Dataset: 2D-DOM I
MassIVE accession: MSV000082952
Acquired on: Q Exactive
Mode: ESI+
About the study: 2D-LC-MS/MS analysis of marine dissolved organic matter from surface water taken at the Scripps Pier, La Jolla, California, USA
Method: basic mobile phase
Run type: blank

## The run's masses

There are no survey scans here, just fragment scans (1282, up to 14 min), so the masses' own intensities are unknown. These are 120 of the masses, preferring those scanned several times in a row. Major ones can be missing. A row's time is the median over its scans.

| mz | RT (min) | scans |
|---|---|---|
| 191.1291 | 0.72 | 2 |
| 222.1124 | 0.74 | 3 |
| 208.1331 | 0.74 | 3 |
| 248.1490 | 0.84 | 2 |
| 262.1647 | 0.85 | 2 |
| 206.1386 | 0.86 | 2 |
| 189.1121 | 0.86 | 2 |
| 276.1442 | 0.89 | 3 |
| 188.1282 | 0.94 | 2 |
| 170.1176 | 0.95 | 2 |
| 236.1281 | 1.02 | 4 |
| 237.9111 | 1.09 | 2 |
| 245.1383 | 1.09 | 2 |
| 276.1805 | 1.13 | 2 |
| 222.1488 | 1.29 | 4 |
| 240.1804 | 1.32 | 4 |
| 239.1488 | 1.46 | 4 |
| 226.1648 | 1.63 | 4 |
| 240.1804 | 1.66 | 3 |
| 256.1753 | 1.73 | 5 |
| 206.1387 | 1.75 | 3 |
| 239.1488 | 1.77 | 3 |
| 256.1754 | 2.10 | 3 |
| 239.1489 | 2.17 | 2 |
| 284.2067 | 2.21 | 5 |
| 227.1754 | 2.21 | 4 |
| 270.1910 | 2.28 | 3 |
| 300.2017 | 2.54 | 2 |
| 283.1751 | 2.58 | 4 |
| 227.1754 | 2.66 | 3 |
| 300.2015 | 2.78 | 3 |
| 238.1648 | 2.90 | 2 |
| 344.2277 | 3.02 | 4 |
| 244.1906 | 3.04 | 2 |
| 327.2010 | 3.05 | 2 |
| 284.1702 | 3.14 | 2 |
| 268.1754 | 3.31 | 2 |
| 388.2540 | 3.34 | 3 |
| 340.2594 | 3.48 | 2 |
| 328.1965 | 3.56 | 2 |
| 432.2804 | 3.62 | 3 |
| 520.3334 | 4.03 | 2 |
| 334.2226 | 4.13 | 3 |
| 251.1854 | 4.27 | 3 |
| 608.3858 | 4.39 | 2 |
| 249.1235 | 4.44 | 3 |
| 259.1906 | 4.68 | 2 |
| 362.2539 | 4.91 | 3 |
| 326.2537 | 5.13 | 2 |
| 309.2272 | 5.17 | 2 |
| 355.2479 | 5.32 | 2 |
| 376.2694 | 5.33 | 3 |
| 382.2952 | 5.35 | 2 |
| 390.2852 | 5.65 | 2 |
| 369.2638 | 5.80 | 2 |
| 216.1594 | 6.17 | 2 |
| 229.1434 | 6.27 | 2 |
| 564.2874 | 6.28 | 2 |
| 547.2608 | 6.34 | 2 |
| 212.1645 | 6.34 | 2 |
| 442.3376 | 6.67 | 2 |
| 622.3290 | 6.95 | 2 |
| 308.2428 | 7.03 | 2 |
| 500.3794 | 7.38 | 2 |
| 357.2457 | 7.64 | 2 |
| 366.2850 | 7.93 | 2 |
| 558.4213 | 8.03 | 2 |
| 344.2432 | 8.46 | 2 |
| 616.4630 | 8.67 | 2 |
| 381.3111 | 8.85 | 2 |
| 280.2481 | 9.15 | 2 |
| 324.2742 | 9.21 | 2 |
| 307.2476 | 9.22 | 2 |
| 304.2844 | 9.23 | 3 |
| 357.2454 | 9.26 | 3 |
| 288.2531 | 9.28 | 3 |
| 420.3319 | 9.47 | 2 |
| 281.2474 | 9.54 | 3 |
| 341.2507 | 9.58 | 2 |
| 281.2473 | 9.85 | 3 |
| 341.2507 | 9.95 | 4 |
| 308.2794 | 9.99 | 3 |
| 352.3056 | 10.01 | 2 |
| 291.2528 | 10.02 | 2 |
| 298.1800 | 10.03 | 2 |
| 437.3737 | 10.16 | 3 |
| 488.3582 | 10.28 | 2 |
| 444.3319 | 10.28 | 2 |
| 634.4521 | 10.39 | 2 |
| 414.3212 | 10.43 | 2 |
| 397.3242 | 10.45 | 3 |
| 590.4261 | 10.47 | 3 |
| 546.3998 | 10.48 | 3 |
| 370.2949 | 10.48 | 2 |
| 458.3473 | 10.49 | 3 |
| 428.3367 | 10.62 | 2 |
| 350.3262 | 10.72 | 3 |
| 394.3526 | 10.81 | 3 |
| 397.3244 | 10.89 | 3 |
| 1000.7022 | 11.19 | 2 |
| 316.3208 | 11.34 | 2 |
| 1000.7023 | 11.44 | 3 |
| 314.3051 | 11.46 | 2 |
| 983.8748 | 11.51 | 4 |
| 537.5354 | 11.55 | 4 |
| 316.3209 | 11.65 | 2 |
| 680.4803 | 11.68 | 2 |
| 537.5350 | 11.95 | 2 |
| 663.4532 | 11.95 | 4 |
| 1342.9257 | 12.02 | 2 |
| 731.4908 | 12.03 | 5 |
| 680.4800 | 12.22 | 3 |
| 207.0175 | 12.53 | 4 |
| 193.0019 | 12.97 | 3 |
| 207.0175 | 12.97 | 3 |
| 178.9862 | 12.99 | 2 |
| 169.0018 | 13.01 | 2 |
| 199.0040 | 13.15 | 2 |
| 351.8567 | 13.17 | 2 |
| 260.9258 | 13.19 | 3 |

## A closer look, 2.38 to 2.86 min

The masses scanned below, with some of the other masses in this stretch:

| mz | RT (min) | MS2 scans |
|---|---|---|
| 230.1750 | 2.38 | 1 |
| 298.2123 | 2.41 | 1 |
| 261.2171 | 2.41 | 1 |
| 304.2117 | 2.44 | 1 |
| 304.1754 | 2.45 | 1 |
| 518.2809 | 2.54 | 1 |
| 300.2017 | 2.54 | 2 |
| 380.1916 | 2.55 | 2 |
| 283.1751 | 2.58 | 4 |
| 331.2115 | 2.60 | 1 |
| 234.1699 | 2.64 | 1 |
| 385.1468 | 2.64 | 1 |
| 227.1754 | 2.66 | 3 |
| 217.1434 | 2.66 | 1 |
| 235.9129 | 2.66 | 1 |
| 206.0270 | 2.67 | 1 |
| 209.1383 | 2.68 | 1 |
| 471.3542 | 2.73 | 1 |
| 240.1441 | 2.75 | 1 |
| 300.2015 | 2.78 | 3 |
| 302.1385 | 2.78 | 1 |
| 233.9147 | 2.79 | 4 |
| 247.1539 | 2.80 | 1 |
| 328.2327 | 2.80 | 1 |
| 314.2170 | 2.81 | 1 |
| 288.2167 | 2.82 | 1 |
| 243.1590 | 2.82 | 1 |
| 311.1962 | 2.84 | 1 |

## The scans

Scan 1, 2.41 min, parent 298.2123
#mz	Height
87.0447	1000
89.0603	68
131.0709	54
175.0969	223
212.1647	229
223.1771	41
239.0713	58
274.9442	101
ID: Tentative formulas, best first: C15H28N3O3+ 0.68. Top candidate: [M+H]+ of C15H27N3O3. Under C15H28N3O3+: fragment formulas: 212.1647 C12H22NO2+, 131.0709 C6H11O3+, 87.0447 C4H7O2+. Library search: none.

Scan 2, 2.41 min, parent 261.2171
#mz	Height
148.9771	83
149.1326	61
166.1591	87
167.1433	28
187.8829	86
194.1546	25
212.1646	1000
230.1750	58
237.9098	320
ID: No formula scored well. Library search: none.

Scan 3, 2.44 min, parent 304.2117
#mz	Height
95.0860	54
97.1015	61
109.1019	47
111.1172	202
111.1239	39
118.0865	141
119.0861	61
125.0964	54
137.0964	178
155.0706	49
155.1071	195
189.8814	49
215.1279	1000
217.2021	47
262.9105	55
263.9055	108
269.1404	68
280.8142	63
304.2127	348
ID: Best ion formula, uncertain: C15H30NO5+.
Chance of each structure for C15H26O5 [M+NH4]+: CCC(=O)CC1OC(C(O)C(=O)OC)CC(C)C1(C)C: 0.17; other: 0.83
Peaks: 95.0860 C7H11+; 97.1015 C7H13+; 109.1019 C8H13+; 111.1172 C8H15+; 118.0865 C5H12NO2+; 119.0861 C9H11+; 125.0964 C8H13O+; 137.0964 C9H13O+; 155.0706 C8H11O3+; 155.1071 C9H15O2+; 215.1279 C11H19O4+; 304.2127 precursor

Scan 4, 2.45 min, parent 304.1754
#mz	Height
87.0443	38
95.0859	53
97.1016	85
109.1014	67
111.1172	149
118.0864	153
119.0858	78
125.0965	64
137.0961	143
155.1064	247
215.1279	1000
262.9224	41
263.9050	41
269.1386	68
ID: The ion is C14H26NO6+.
Peaks: 95.0859 C7H11+; 97.1016 C7H13+; 109.1014 C8H13+; 111.1172 C8H15+; 118.0864 C5H12NO2+; 119.0858 C9H11+; 125.0965 C8H13O+; 137.0961 C9H13O+; 155.1064 C9H15O2+; 215.1279 C11H19O4+; 269.1386 C14H21O5+

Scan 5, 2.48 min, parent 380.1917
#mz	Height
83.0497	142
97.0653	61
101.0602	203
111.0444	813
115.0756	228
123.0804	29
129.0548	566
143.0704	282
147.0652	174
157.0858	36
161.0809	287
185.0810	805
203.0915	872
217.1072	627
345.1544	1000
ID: C16H30NO9+; most likely C16H26O9 as [M+NH4]+. No structure assigned.
Peaks: 83.0497 C5H7O+; 97.0653 C6H9O+; 101.0602 C5H9O2+; 111.0444 C6H7O2+; 115.0756 C6H11O2+; 129.0548 C6H9O3+; 143.0704 C7H11O3+; 147.0652 C6H11O4+; 161.0809 C7H13O4+; 185.0810 C9H13O4+; 203.0915 C9H15O5+; 217.1072 C10H17O5+; 345.1544 C16H25O8+

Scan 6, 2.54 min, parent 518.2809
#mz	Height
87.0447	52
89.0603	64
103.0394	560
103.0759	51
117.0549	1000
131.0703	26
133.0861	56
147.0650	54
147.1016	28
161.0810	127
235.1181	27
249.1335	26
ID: Tentatively COC(=O)COCCOCCOCCOCCOCCOCCOCCOCCOCC(=O)O (C21H40O13, [M+NH4]+).
Chance of each structure for C21H40O13 [M+NH4]+: COC(=O)COCCOCCOCCOCCOCCOCCOCCOCCOCC(=O)O: 0.67; other: 0.33
Peaks: 87.0447 C4H7O2+; 89.0603 C4H9O2+; 103.0394 C4H7O3+; 103.0759 C5H11O2+; 117.0549 C5H9O3+; 133.0861 C6H13O3+; 147.0650 C6H11O4+; 161.0810 C7H13O4+

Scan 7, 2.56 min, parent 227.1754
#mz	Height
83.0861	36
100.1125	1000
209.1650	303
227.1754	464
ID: The ion is C12H23N2O2+.
Peaks: 100.1125 C6H14N+; 209.1650 C12H21N2O+; 227.1754 precursor

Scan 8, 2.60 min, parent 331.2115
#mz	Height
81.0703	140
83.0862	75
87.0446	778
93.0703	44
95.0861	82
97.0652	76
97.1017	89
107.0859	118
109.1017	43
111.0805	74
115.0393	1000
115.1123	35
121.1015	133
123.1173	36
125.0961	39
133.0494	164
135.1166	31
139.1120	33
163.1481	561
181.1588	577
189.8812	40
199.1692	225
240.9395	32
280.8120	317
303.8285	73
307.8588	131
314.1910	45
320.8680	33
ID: C17H31O6+; most likely C17H30O6 as [M+H]+. No structure assigned.
Peaks: 81.0703 C6H9+; 83.0862 C6H11+; 87.0446 C4H7O2+; 93.0703 C7H9+; 95.0861 C7H11+; 97.0652 C6H9O+; 97.1017 C7H13+; 107.0859 C8H11+; 109.1017 C8H13+; 111.0805 C7H11O+; 115.0393 C5H7O3+; 121.1015 C9H13+; 133.0494 C5H9O4+; 163.1481 C12H19+; 181.1588 C12H21O+; 199.1692 C12H23O2+

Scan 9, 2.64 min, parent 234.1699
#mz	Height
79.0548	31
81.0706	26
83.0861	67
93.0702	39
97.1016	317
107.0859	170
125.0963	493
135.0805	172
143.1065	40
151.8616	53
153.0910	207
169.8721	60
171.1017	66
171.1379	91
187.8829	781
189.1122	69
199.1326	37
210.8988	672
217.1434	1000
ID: Tentatively azelaic acid monoethyl ester, CCOC(=O)CCCCCCCC(=O)O (C11H20O4, [M+NH4]+).
Chance of each structure for C11H20O4 [M+NH4]+: azelaic acid monoethyl ester, CCOC(=O)CCCCCCCC(=O)O: 0.61; other: 0.39
Peaks: 83.0861 C6H11+; 97.1016 C7H13+; 107.0859 C8H11+; 125.0963 C8H13O+; 135.0805 C9H11O+; 153.0910 C9H13O2+; 171.1017 C9H15O3+; 171.1379 C10H19O2+; 189.1122 C9H17O4+; 217.1434 C11H21O4+

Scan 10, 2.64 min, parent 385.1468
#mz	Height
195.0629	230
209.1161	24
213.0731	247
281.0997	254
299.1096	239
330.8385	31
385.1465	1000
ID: Likely CC(O)CC(=O)OC(C)CC(=O)OC(C)CC(=O)OC(C)CC(=O)O (C16H26O9, [M+Na]+).
Chance of each structure for C16H26O9 [M+Na]+: CC(O)CC(=O)OC(C)CC(=O)OC(C)CC(=O)OC(C)CC(=O)O: 0.78; other: 0.22
Peaks: 195.0629 C8H12NaO4+; 209.1161 C10H18NaO3+; 213.0731 C8H14NaO5+; 281.0997 C12H18NaO6+; 385.1465 precursor

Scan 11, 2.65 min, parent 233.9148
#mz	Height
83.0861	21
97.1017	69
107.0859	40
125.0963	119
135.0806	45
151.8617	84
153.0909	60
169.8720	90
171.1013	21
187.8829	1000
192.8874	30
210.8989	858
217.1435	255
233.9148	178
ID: Reads as inorganic or metal-containing ion.

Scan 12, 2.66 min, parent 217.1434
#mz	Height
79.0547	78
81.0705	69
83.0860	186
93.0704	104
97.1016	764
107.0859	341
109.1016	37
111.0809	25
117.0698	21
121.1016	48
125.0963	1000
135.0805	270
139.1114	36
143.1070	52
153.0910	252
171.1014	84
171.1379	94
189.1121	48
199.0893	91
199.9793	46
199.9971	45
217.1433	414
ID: Comes out with scan 9, and together they fit one molecule, C11H20O4, as [M+NH4]+ there and [M+H]+ here. The ion is then C11H21O4+.
Peaks: 79.0547 C6H7+; 81.0705 C6H9+; 83.0860 C6H11+; 93.0704 C7H9+; 97.1016 C7H13+; 107.0859 C8H11+; 121.1016 C9H13+; 125.0963 C8H13O+; 135.0805 C9H11O+; 143.1070 C8H15O2+; 153.0910 C9H13O2+; 171.1014 C9H15O3+; 171.1379 C10H19O2+; 189.1121 C9H17O4+; 217.1433 precursor

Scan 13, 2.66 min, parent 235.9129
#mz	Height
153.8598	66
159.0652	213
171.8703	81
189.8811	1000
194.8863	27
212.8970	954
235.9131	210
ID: Reads as inorganic or metal-containing ion.

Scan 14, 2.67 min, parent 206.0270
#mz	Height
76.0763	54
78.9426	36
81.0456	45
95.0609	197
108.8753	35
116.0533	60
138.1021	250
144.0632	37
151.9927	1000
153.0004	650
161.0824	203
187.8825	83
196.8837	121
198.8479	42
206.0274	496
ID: Tentative formulas, best first: C10H8NO2S+ 0.82. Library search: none.

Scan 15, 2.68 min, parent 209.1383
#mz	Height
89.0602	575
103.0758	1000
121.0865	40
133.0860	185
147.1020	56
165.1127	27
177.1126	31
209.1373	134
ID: Likely COCCOCCOCCOCCO (C9H20O5, [M+H]+).
Chance of each structure for C9H20O5 [M+H]+: COCCOCCOCCOCCO: 0.82; other: 0.18
Peaks: 89.0602 C4H9O2+; 103.0758 C5H11O2+ (piece *CCOCCOC); 133.0860 C6H13O3+; 147.1020 C7H15O3+ (piece *CCOCCOCCOC); 209.1373 precursor

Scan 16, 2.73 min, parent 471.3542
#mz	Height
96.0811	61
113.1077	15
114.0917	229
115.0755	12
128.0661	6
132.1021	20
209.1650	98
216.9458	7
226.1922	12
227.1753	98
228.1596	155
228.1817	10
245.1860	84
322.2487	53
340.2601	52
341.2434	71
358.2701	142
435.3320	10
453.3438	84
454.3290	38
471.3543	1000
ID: Likely NCCCCCC(=O)NCCCCCC(=O)NCCCCCC(=O)NCCCCCC(=O)O (C24H46N4O5, [M+H]+).
Chance of each structure for C24H46N4O5 [M+H]+: NCCCCCC(=O)NCCCCCC(=O)NCCCCCC(=O)NCCCCCC(=O)O: 0.77; other: 0.23
Peaks: 96.0811 C6H10N+; 113.1077 C6H13N2+; 114.0917 C6H12NO+ (piece *C(=O)CCCCCN); 115.0755 C6H11O2+ (piece *CCCCCC(=O)O); 132.1021 C6H14NO2+ (piece *NCCCCCC(=O)O); 209.1650 C12H21N2O+; 226.1922 C12H24N3O+; 227.1753 C12H23N2O2+ (piece *C(=O)CCCCCNC(=O)CCCCCN); 228.1596 C12H22NO3+ (piece *CCCCCC(=O)NCCCCCC(=O)O); 245.1860 C12H25N2O3+ (piece *NCCCCCC(=O)NCCCCCC(=O)O); 340.2601 C18H34N3O3+ (piece *C(=O)CCCCCNC(=O)CCCCCNC(=O)CCCCCN); 341.2434 C18H33N2O4+ (piece *CCCCCC(=O)NCCCCCC(=O)NCCCCCC(=O)O); 358.2701 C18H36N3O4+ (piece *NCCCCCC(=O)NCCCCCC(=O)NCCCCCC(=O)O); 453.3438 C24H45N4O4+; 454.3290 C24H44N3O5+; 471.3543 precursor

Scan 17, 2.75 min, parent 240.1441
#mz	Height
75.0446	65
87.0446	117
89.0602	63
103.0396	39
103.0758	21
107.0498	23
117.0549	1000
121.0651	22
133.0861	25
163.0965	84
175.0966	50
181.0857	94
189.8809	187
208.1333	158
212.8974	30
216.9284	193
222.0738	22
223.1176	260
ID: The ion is C9H22NO6+.
Peaks: 75.0446 C3H7O2+; 87.0446 C4H7O2+; 89.0602 C4H9O2+; 117.0549 C5H9O3+; 163.0965 C7H15O4+; 175.0966 C8H15O4+; 223.1176 C9H19O6+

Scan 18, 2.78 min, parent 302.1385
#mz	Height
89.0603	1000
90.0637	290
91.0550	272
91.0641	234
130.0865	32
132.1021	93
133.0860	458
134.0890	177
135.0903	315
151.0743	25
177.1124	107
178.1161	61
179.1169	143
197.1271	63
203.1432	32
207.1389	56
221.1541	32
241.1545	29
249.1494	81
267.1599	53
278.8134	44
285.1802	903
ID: The ion is C17H20NO4+.
Peaks: 91.0550 C7H7+; 132.1021 C6H14NO2+

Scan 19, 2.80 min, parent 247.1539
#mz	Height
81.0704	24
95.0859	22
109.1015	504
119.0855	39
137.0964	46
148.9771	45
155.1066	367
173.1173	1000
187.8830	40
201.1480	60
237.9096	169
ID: C12H23O5+; most likely C12H22O5 as [M+H]+. No structure assigned.
Peaks: 109.1015 C8H13+; 137.0964 C9H13O+; 155.1066 C9H15O2+; 173.1173 C9H17O3+

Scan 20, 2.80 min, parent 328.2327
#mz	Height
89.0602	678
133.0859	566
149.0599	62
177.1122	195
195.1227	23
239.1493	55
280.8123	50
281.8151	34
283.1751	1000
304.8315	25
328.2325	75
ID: Tentatively CCOCCOCCOCCOCCOCCOCCO (C14H30O7, [M+NH4]+).
Chance of each structure for C14H30O7 [M+NH4]+: CCOCCOCCOCCOCCOCCOCCO: 0.62; other: 0.38
Peaks: 89.0602 C4H9O2+; 133.0859 C6H13O3+; 149.0599 C9H9O2+; 177.1122 C8H17O4+; 239.1493 C10H23O6+; 283.1751 C12H27O7+; 328.2325 precursor

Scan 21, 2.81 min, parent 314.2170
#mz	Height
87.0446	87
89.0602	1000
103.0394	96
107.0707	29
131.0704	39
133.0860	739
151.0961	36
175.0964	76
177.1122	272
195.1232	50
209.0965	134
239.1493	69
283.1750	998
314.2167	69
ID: C13H32NO7+; most likely C13H28O7 as [M+NH4]+. No structure assigned.
Chance of each structure for C13H28O7 [M+NH4]+: hexaethylene glycol monomethyl ether, COCCOCCOCCOCCOCCOCCO: 0.46; other: 0.54
Peaks: 87.0446 C4H7O2+; 89.0602 C4H9O2+; 103.0394 C4H7O3+; 133.0860 C6H13O3+; 195.1232 C8H19O5+; 239.1493 C10H23O6+; 283.1750 C12H27O7+; 314.2167 precursor

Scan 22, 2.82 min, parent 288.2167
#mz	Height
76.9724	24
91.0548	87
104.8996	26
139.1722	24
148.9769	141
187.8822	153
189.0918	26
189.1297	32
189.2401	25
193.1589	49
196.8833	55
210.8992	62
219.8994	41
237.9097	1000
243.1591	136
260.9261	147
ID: Precursor loses C2H7N to 243.1591. No formula scored well. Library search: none.

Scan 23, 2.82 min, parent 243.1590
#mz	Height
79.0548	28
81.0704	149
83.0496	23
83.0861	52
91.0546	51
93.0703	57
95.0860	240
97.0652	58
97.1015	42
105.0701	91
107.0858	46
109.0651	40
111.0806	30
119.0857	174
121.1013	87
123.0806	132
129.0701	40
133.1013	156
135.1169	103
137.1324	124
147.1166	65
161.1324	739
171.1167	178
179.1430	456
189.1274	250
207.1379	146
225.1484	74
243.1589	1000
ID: C13H23O4+; most likely C13H22O4 as [M+H]+. No structure assigned.
Peaks: 81.0704 C6H9+; 83.0861 C6H11+; 91.0546 C7H7+; 93.0703 C7H9+; 95.0860 C7H11+; 97.0652 C6H9O+; 97.1015 C7H13+; 105.0701 C8H9+; 107.0858 C8H11+; 109.0651 C7H9O+; 111.0806 C7H11O+; 119.0857 C9H11+; 121.1013 C9H13+; 123.0806 C8H11O+; 129.0701 C10H9+; 133.1013 C10H13+; 135.1169 C10H15+; 137.1324 C10H17+; 147.1166 C11H15+; 161.1324 C12H17+; 171.1167 C13H15+; 179.1430 C12H19O+; 189.1274 C13H17O+; 207.1379 C13H19O2+; 225.1484 C13H21O3+; 243.1589 precursor

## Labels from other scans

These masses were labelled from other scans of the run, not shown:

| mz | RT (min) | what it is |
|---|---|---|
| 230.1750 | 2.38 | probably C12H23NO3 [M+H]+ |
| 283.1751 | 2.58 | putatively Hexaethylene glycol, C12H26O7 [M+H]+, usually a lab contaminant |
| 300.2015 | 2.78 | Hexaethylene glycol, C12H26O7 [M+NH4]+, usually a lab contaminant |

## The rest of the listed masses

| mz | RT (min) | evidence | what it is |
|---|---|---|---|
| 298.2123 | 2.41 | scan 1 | unlabelled |
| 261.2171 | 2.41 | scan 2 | unlabelled |
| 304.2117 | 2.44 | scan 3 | tentatively C15H30NO5+ |
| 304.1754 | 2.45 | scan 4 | C14H26NO6+ |
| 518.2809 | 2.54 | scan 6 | tentatively COC(=O)COCCOCCOCCOCCOCCOCCOCCOCCOCC(=O)O, C21H40O13 [M+NH4]+, usually a lab contaminant |
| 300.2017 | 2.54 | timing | probably [M+NH4]+ of the molecule that gives 283.1751 (putatively Hexaethylene glycol), usually a lab contaminant |
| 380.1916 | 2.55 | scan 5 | probably C16H26O9 [M+NH4]+ |
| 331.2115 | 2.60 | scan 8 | probably C17H30O6 [M+H]+ |
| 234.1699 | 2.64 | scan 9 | tentatively azelaic acid monoethyl ester, C11H20O4 [M+NH4]+ |
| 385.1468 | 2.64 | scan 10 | likely CC(O)CC(=O)OC(C)CC(=O)OC(C)CC(=O)OC(C)CC(=O)O, C16H26O9 [M+Na]+ |
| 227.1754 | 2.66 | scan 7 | C12H23N2O2+ |
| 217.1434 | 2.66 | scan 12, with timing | probably [M+H]+ of the molecule that gives 234.1699 (tentatively azelaic acid monoethyl ester) |
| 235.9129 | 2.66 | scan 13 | probably an inorganic or metal-containing ion |
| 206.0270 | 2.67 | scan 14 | unlabelled |
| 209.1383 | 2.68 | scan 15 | likely COCCOCCOCCOCCO, C9H20O5 [M+H]+, usually a lab contaminant |
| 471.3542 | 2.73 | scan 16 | likely NCCCCCC(=O)NCCCCCC(=O)NCCCCCC(=O)NCCCCCC(=O)O, C24H46N4O5 [M+H]+, usually a lab contaminant |
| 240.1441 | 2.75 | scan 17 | C9H22NO6+, in a PEG-type series, so probably a contaminant |
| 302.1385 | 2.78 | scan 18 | C17H20NO4+ |
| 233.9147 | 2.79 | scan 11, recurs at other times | probably an inorganic or metal-containing ion (perhaps background, or a peak's tail) |
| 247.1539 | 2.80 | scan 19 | probably C12H22O5 [M+H]+ |
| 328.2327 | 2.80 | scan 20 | tentatively CCOCCOCCOCCOCCOCCOCCO, C14H30O7 [M+NH4]+, usually a lab contaminant |
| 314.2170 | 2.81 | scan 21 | probably C13H28O7 [M+NH4]+ |
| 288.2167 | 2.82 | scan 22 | unlabelled |
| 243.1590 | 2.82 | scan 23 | probably C13H22O4 [M+H]+ |
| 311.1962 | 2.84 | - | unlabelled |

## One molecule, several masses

- At 2.58 min, 2 masses probably come from one molecule, putatively Hexaethylene glycol (C12H26O7), usually a lab contaminant: 283.1751 [M+H]+ and 300.2017 [M+NH4]+.
- At 2.64 min, 2 masses probably come from one molecule, tentatively azelaic acid monoethyl ester (C11H20O4): 234.1699 [M+NH4]+ and 217.1434 [M+H]+.